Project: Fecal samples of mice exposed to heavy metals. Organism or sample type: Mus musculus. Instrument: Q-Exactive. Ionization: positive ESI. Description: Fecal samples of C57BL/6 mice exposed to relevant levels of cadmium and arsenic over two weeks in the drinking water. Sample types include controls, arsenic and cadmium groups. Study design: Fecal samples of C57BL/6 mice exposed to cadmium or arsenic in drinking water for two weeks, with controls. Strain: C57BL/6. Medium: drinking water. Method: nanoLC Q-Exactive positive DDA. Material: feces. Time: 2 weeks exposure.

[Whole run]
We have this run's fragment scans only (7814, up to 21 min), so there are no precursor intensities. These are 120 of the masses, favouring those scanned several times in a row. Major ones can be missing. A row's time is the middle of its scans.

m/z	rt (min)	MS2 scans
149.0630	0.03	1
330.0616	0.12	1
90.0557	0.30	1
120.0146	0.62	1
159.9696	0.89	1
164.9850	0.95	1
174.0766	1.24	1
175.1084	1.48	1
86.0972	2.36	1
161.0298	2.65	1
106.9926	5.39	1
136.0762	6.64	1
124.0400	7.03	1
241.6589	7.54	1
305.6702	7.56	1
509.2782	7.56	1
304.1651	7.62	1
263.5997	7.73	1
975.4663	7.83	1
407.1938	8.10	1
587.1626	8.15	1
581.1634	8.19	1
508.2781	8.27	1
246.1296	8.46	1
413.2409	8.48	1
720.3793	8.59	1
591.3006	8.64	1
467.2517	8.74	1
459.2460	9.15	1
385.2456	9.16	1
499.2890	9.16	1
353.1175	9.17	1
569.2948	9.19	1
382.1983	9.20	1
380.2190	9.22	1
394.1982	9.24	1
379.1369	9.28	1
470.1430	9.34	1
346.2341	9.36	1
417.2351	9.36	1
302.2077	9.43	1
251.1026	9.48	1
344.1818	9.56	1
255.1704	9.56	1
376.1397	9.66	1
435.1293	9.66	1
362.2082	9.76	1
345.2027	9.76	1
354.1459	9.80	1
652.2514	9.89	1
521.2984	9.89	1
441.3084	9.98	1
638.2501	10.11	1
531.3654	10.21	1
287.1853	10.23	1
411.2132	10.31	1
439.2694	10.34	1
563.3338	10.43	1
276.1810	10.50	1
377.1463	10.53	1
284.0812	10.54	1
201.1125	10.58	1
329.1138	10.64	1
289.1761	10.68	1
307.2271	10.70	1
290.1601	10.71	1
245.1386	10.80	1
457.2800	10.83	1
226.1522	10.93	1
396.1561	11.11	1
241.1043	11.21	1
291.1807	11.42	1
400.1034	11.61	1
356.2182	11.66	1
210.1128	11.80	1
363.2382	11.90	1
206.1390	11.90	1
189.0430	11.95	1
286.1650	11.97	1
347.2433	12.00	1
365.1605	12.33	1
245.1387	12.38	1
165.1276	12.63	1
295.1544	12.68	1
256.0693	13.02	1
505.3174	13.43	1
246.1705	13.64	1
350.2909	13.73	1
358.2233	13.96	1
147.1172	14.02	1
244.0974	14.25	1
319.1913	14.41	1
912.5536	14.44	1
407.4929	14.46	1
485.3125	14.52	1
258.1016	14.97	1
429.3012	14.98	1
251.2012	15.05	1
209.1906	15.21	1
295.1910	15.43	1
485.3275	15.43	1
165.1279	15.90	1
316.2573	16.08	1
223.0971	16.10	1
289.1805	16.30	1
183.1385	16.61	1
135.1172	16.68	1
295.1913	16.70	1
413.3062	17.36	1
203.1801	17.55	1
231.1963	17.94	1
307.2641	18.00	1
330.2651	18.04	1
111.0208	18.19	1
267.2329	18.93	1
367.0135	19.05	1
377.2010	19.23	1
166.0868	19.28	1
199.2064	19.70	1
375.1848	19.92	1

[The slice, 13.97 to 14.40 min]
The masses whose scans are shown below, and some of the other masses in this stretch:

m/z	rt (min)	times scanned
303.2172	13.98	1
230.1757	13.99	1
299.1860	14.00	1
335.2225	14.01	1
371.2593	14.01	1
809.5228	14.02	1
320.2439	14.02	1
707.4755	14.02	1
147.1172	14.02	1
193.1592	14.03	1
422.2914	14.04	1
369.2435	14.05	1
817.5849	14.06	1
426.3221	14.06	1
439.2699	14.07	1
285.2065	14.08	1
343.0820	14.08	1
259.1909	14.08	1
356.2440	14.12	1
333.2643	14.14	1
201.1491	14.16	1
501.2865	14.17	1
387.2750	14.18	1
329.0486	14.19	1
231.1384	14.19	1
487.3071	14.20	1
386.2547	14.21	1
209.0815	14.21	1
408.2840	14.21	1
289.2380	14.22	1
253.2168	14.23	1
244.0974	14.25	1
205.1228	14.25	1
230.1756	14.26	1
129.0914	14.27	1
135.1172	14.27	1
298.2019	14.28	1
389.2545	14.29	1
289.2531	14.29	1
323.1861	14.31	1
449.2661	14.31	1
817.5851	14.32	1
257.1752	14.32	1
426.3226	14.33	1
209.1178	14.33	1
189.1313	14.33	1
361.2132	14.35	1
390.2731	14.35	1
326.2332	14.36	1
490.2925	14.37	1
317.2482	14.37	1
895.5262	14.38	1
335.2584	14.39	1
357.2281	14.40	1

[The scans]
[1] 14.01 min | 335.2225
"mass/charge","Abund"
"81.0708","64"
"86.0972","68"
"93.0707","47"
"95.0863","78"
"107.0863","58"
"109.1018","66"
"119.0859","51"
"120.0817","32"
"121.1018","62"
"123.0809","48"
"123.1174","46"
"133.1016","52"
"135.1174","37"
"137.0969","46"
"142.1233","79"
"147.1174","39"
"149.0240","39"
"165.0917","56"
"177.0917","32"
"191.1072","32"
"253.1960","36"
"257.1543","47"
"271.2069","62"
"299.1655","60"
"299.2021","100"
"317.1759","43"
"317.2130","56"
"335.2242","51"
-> Mass differences fit H2O to 317.2130, 2 H2O to 299.2021, CH2O2 + H2O to 271.2069. Low-mass fragments fit 121.1018 C9H13+, 109.1018 C8H13+, 95.0863 C7H11+, 86.0972 C5H12N+, 81.0708 C6H9+. Often a marker: 86.0972 (leucine or isoleucine immonium); isomers are possible.

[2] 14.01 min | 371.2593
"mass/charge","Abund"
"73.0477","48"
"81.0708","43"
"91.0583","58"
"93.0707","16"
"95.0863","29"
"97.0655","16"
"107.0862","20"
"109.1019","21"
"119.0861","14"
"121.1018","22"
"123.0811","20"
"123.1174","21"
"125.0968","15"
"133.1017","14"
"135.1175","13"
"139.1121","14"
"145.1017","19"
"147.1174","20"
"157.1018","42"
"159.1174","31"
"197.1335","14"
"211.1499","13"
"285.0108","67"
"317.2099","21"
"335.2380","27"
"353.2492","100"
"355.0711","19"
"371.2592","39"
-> Mass differences fit H2O to 353.2492, 2 H2O to 335.2380. Fragment formulas: 353.2492 C24H33O2+, 81.0708 C6H9+. Likely formula C24H38O5 ([M+H-2H2O]+, ion C24H35O3+). Likely class: Steroids and steroid derivatives.

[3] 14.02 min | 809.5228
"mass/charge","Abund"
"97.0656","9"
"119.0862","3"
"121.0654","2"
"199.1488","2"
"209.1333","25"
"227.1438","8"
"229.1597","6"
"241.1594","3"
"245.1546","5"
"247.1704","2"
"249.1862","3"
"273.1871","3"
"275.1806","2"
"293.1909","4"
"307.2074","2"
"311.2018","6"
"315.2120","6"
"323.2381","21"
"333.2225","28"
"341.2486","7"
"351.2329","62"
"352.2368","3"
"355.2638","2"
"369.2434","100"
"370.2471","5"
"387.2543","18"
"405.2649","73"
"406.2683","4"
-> Peaks explained: 405.2649 C24H37O5+, 369.2434 C24H33O3+. Ion formula C48H73O10+; adduct and structure open. Likely class: Steroids and steroid derivatives.

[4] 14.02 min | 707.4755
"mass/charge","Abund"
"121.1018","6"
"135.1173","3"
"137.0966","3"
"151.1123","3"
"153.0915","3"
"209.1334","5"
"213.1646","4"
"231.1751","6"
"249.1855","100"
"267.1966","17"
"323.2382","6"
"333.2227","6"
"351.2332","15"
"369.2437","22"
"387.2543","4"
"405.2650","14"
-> Candidate ion formulas, none certain: C40H67O10+, score 0.66. The first would be C40H66O10 as [M+H]+. Under C40H67O10+: fragment formulas: 405.2650 C24H37O5+, 369.2437 C24H33O3+, 351.2332 C24H31O2+, 267.1966 C16H27O3+, 249.1855 C16H25O2+, 231.1751 C16H23O+.

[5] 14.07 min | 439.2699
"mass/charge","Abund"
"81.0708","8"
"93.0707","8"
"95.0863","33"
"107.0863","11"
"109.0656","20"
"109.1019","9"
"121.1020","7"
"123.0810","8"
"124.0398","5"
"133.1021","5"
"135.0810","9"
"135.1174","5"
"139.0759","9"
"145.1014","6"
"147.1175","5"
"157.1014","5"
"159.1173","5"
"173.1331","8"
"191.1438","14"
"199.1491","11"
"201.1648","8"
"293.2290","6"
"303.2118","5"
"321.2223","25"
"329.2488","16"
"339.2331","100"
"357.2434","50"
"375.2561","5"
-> Peaks explained: 357.2434 C23H33O3+, 339.2331 C23H31O2+, 321.2223 C23H29O+, 95.0863 C7H11+. Likely formula C24H38O7 ([M+H]+, ion C24H39O7+).

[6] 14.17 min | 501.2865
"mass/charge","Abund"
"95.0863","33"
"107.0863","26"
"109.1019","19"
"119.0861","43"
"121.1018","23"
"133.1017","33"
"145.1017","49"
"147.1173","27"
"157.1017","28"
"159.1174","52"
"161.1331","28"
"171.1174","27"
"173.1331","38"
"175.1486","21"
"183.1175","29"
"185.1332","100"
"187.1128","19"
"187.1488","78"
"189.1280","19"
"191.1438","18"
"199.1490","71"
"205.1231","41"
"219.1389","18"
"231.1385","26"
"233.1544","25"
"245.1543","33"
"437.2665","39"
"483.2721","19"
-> Fragment formulas: 199.1490 C15H19+, 187.1488 C14H19+, 185.1332 C14H17+, 159.1174 C12H15+. Ion formula C29H41O7+; adduct and structure open.

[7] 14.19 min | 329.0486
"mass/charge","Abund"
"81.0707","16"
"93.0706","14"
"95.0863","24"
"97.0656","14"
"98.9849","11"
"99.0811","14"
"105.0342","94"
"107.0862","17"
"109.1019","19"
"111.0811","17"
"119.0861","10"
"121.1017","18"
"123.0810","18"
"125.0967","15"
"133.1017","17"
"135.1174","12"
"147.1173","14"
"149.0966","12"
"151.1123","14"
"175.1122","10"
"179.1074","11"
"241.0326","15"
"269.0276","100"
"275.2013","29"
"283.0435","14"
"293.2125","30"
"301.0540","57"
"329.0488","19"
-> Mass differences fit CO to 301.0540, CH2O2 to 283.0435, C2H4O2 to 269.0276. Low-mass fragments fit 121.1017 C9H13+, 111.0811 C7H11O+, 109.1019 C8H13+, 107.0862 C8H11+, 95.0863 C7H11+. Candidate ion formulas, none certain: C17H13O5S+, score 0.87.

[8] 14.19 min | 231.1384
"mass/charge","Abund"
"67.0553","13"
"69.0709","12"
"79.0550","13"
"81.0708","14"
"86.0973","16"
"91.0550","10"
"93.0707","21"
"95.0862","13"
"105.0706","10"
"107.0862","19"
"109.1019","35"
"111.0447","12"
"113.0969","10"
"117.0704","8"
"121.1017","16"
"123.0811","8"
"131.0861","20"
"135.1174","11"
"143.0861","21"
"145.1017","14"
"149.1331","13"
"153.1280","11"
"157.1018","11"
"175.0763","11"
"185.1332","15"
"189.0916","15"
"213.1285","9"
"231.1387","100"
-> Mass differences fit H2O to 213.1285, C3H6 to 189.0916, CH2O2 to 185.1332, C4H8 to 175.0763. Low-mass fragments fit 143.0861 C11H11+, 131.0861 C10H11+, 109.1019 C8H13+, 107.0862 C8H11+, 93.0707 C7H9+.

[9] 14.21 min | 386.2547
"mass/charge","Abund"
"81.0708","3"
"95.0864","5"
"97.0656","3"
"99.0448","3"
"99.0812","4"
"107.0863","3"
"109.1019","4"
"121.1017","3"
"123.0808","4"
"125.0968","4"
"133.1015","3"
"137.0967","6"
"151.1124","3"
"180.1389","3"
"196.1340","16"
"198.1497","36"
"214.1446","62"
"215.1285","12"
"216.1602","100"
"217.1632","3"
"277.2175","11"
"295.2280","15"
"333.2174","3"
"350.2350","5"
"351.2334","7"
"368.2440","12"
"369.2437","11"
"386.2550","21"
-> Fragment formulas: 295.2280 C18H31O3+, 216.1602 C11H22NO3+, 215.1285 C11H19O4+, 214.1446 C11H20NO3+, 198.1497 C11H20NO2+, 196.1340 C11H18NO2+. Likely formula C20H35NO6 ([M+H]+, ion C20H36NO6+).

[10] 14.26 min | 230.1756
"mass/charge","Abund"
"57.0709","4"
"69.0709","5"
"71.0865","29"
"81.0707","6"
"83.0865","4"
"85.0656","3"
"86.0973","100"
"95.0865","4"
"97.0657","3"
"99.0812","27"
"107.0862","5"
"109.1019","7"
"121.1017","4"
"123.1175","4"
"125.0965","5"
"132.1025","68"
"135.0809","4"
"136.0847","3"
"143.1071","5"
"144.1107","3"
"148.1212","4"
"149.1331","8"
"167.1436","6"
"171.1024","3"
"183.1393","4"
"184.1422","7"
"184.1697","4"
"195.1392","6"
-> Assigned product ions: 132.1025 C6H14NO2+, 99.0812 C6H11O+, 86.0973 C5H12N+, 71.0865 C5H11+. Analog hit: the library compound | CCCCC(=O)NC(CC(C)C)C(=O)O | [M+H]+ | delta +14.0157 | +CH2. Likely C12H23NO3, observed as [M+H]+. Reads as one more CH2 (methylated form or homolog). The link is tentative.

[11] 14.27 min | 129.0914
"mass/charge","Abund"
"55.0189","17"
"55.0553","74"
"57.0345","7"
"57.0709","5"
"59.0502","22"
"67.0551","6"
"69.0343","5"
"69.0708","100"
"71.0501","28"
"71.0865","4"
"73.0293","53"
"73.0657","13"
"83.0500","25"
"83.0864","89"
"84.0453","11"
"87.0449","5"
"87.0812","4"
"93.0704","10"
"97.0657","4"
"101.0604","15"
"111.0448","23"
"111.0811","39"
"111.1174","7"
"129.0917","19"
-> Mass differences fit H2O to 111.0811, CH2O2 to 83.0864, C4H8 to 73.0293, C2H4O2 to 69.0708. Assigned product ions: 83.0864 C6H11+, 69.0708 C5H9+. Likely formula C7H12O2 ([M+H]+, ion C7H13O2+).

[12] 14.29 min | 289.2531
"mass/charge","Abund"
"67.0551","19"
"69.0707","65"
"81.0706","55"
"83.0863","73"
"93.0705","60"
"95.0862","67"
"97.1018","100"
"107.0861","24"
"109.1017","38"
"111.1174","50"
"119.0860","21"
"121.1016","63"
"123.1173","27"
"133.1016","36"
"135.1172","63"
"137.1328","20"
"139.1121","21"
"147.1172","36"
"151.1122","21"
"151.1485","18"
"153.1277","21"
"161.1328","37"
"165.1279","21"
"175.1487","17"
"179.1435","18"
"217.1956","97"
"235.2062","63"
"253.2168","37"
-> Assigned ions: 217.1956 C16H25+, 97.1018 C7H13+, 95.0862 C7H11+, 83.0863 C6H11+. Ion formula C20H33O+; adduct and structure open.

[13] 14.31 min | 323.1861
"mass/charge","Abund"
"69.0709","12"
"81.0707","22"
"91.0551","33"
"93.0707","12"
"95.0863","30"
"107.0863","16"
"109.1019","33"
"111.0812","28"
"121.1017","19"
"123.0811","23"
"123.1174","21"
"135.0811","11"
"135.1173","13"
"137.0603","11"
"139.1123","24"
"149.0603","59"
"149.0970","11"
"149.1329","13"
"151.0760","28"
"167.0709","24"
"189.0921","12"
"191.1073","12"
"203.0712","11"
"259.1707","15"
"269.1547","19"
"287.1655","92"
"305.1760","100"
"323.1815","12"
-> Ion formula C18H27O5+; adduct and structure open.

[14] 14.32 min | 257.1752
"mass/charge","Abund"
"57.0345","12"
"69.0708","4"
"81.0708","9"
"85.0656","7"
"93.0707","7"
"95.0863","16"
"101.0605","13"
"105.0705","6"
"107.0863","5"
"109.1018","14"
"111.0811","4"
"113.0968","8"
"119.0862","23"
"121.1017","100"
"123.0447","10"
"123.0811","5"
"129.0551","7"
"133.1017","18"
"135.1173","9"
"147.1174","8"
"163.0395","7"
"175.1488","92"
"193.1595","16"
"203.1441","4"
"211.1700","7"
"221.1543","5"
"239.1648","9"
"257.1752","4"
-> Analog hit: Dodecanedioic acid | O=C(O)CCCCCCCCCCC(=O)O | [M+H]+ | delta +26.0157 | +C2H2. Formula C14H24O4, [M+H]+. The scaffold is a hypothesis.

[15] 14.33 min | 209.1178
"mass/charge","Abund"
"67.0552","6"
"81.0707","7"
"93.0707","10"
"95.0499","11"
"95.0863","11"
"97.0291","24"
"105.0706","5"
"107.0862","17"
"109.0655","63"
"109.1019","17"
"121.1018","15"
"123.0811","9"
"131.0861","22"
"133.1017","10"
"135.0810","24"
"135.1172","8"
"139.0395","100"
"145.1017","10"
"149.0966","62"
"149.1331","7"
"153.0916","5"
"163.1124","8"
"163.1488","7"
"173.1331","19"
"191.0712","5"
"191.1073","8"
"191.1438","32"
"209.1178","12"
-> Ion formula C12H17O3+; adduct and structure open.

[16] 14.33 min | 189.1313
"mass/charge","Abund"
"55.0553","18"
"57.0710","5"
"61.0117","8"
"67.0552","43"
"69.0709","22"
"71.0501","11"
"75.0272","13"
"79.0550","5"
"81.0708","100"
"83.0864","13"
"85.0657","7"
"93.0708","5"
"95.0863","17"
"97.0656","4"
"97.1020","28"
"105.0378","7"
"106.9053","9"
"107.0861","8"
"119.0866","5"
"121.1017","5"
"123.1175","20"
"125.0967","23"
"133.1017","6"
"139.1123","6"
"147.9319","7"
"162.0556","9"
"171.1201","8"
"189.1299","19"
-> Ion formula C10H21OS+; adduct and structure open.

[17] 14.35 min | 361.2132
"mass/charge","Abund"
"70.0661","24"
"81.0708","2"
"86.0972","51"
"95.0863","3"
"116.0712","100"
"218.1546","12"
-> Likely formula C20H28N2O4 ([M+H]+, ion C20H29N2O4+). Likely class: Carboxylic acids and derivatives.

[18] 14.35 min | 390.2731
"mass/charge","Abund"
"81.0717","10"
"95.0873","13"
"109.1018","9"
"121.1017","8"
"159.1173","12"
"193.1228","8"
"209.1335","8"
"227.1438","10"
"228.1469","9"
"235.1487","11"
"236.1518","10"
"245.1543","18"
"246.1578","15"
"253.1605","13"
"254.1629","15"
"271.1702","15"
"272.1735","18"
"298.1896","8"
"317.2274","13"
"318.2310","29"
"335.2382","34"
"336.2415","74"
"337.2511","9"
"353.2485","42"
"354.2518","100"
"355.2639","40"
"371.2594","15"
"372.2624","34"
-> Mass differences fit H2O to 372.2624, 2 H2O to 354.2518, 3 H2O to 336.2415. Ion formula C24H37O4+; adduct and structure open. What was isolated is the M+1 isotope of that ion.

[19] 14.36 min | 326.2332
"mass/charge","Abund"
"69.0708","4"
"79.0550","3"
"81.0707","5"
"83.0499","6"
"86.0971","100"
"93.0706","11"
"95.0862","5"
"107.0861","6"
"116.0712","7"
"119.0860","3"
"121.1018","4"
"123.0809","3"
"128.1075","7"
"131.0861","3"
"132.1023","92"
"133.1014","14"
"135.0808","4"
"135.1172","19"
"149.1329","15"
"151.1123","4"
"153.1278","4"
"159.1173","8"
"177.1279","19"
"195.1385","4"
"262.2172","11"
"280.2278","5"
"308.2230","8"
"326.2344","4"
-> Peaks explained: 132.1023 C6H14NO2+, 86.0971 C5H12N+. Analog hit: JA-L-Ile | CCC=CCC1C(=O)CCC1CC(=O)NC(C(=O)O)C(C)CC | [M+H]+ | delta +2.0157 | +H2. Formula C18H31NO4, [M+H]+. The scaffold is a hypothesis.

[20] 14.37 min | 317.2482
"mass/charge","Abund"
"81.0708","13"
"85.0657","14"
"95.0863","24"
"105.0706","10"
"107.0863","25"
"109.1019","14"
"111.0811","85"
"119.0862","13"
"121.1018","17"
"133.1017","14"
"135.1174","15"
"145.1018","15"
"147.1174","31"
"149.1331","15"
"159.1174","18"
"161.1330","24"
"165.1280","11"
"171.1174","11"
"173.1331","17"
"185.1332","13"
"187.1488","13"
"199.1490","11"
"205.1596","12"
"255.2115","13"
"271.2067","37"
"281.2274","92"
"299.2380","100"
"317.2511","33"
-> The precursor loses H2O (water) to 299.2380, H4O2 (two waters) to 281.2274. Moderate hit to pregnenolone, CC(=O)C1CCC2C3CC=C4CC(O)CCC4(C)C3CCC12C; C21H32O2 as [M+H]+. The formula is firmer than the structure. Compound class: Steroids and steroid derivatives.

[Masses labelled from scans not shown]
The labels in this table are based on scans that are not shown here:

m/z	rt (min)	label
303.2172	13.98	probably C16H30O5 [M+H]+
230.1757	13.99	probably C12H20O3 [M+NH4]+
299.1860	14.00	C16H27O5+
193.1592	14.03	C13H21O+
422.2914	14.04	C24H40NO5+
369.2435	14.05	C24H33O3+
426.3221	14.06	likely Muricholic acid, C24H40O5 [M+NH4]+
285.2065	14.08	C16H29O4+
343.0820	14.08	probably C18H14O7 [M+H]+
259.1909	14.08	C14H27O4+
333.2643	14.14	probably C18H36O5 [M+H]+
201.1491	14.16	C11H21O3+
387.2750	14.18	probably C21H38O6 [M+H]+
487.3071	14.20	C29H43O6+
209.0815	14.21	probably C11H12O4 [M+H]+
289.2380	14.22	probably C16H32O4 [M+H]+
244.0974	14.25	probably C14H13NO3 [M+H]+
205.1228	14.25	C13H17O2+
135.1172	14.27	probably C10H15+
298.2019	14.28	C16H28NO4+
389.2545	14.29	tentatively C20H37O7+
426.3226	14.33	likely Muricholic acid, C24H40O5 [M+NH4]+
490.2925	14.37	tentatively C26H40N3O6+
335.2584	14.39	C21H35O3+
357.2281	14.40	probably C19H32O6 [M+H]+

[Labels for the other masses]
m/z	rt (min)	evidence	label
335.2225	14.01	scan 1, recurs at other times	not assigned (perhaps background, or a peak's tail)
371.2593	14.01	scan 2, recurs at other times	probably C24H38O5 [M+H-2H2O]+ (perhaps background, or a peak's tail)
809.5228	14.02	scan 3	C48H73O10+
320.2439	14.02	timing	probably [M+NH4]+ of the molecule that gives 303.2172 (C16H30O5)
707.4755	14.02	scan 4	not assigned
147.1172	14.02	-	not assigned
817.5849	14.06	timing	probably [2M+H]+ of the molecule that gives 426.3221 (likely Muricholic acid)
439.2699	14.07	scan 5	probably C24H38O7 [M+H]+
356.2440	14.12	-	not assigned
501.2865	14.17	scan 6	C29H41O7+
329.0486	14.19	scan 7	not assigned
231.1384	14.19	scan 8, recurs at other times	not assigned (perhaps background, or a peak's tail)
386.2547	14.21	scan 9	probably C20H35NO6 [M+H]+
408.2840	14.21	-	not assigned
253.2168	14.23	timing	probably [M+H-2H2O]+ of the molecule that gives 289.2380 (C16H32O4)
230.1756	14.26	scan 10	probably C12H23NO3 [M+H]+
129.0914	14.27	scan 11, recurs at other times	probably C7H12O2 [M+H]+ (perhaps background, or a peak's tail)
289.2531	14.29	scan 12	C20H33O+
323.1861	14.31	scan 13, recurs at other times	C18H27O5+ (perhaps background, or a peak's tail)
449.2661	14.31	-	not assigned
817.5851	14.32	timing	probably [2M+H]+ of the molecule that gives 426.3226 (likely Muricholic acid)
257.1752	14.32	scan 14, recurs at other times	probably C14H24O4 [M+H]+ (perhaps background, or a peak's tail)
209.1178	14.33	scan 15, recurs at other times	C12H17O3+ (perhaps background, or a peak's tail)
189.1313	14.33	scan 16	C10H21OS+
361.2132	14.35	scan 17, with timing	probably C20H28N2O4 [M+H]+, though it may just be [M+2Na-H]+ of the molecule that gives 317.2482 (tentatively pregnenolone or an isomer)
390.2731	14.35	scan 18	perhaps an isotope peak of C24H37O4+
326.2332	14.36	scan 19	probably C18H31NO4 [M+H]+
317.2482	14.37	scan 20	tentatively pregnenolone or an isomer, C21H32O2 [M+H]+
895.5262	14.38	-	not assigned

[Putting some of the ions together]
- At 13.98 min, 2 masses probably come from one molecule, C16H30O5: 303.2172 [M+H]+ and 320.2439 [M+NH4]+.
- At 14.06 min, 2 masses probably come from one molecule, likely Muricholic acid (C24H40O5): 426.3221 [M+NH4]+ and 817.5849 [2M+H]+.
- At 14.22 min, 2 masses probably come from one molecule, C16H32O4: 289.2380 [M+H]+ and 253.2168 [M+H-2H2O]+.
- At 14.33 min, 2 masses probably come from one molecule, likely Muricholic acid (C24H40O5): 426.3226 [M+NH4]+ and 817.5851 [2M+H]+.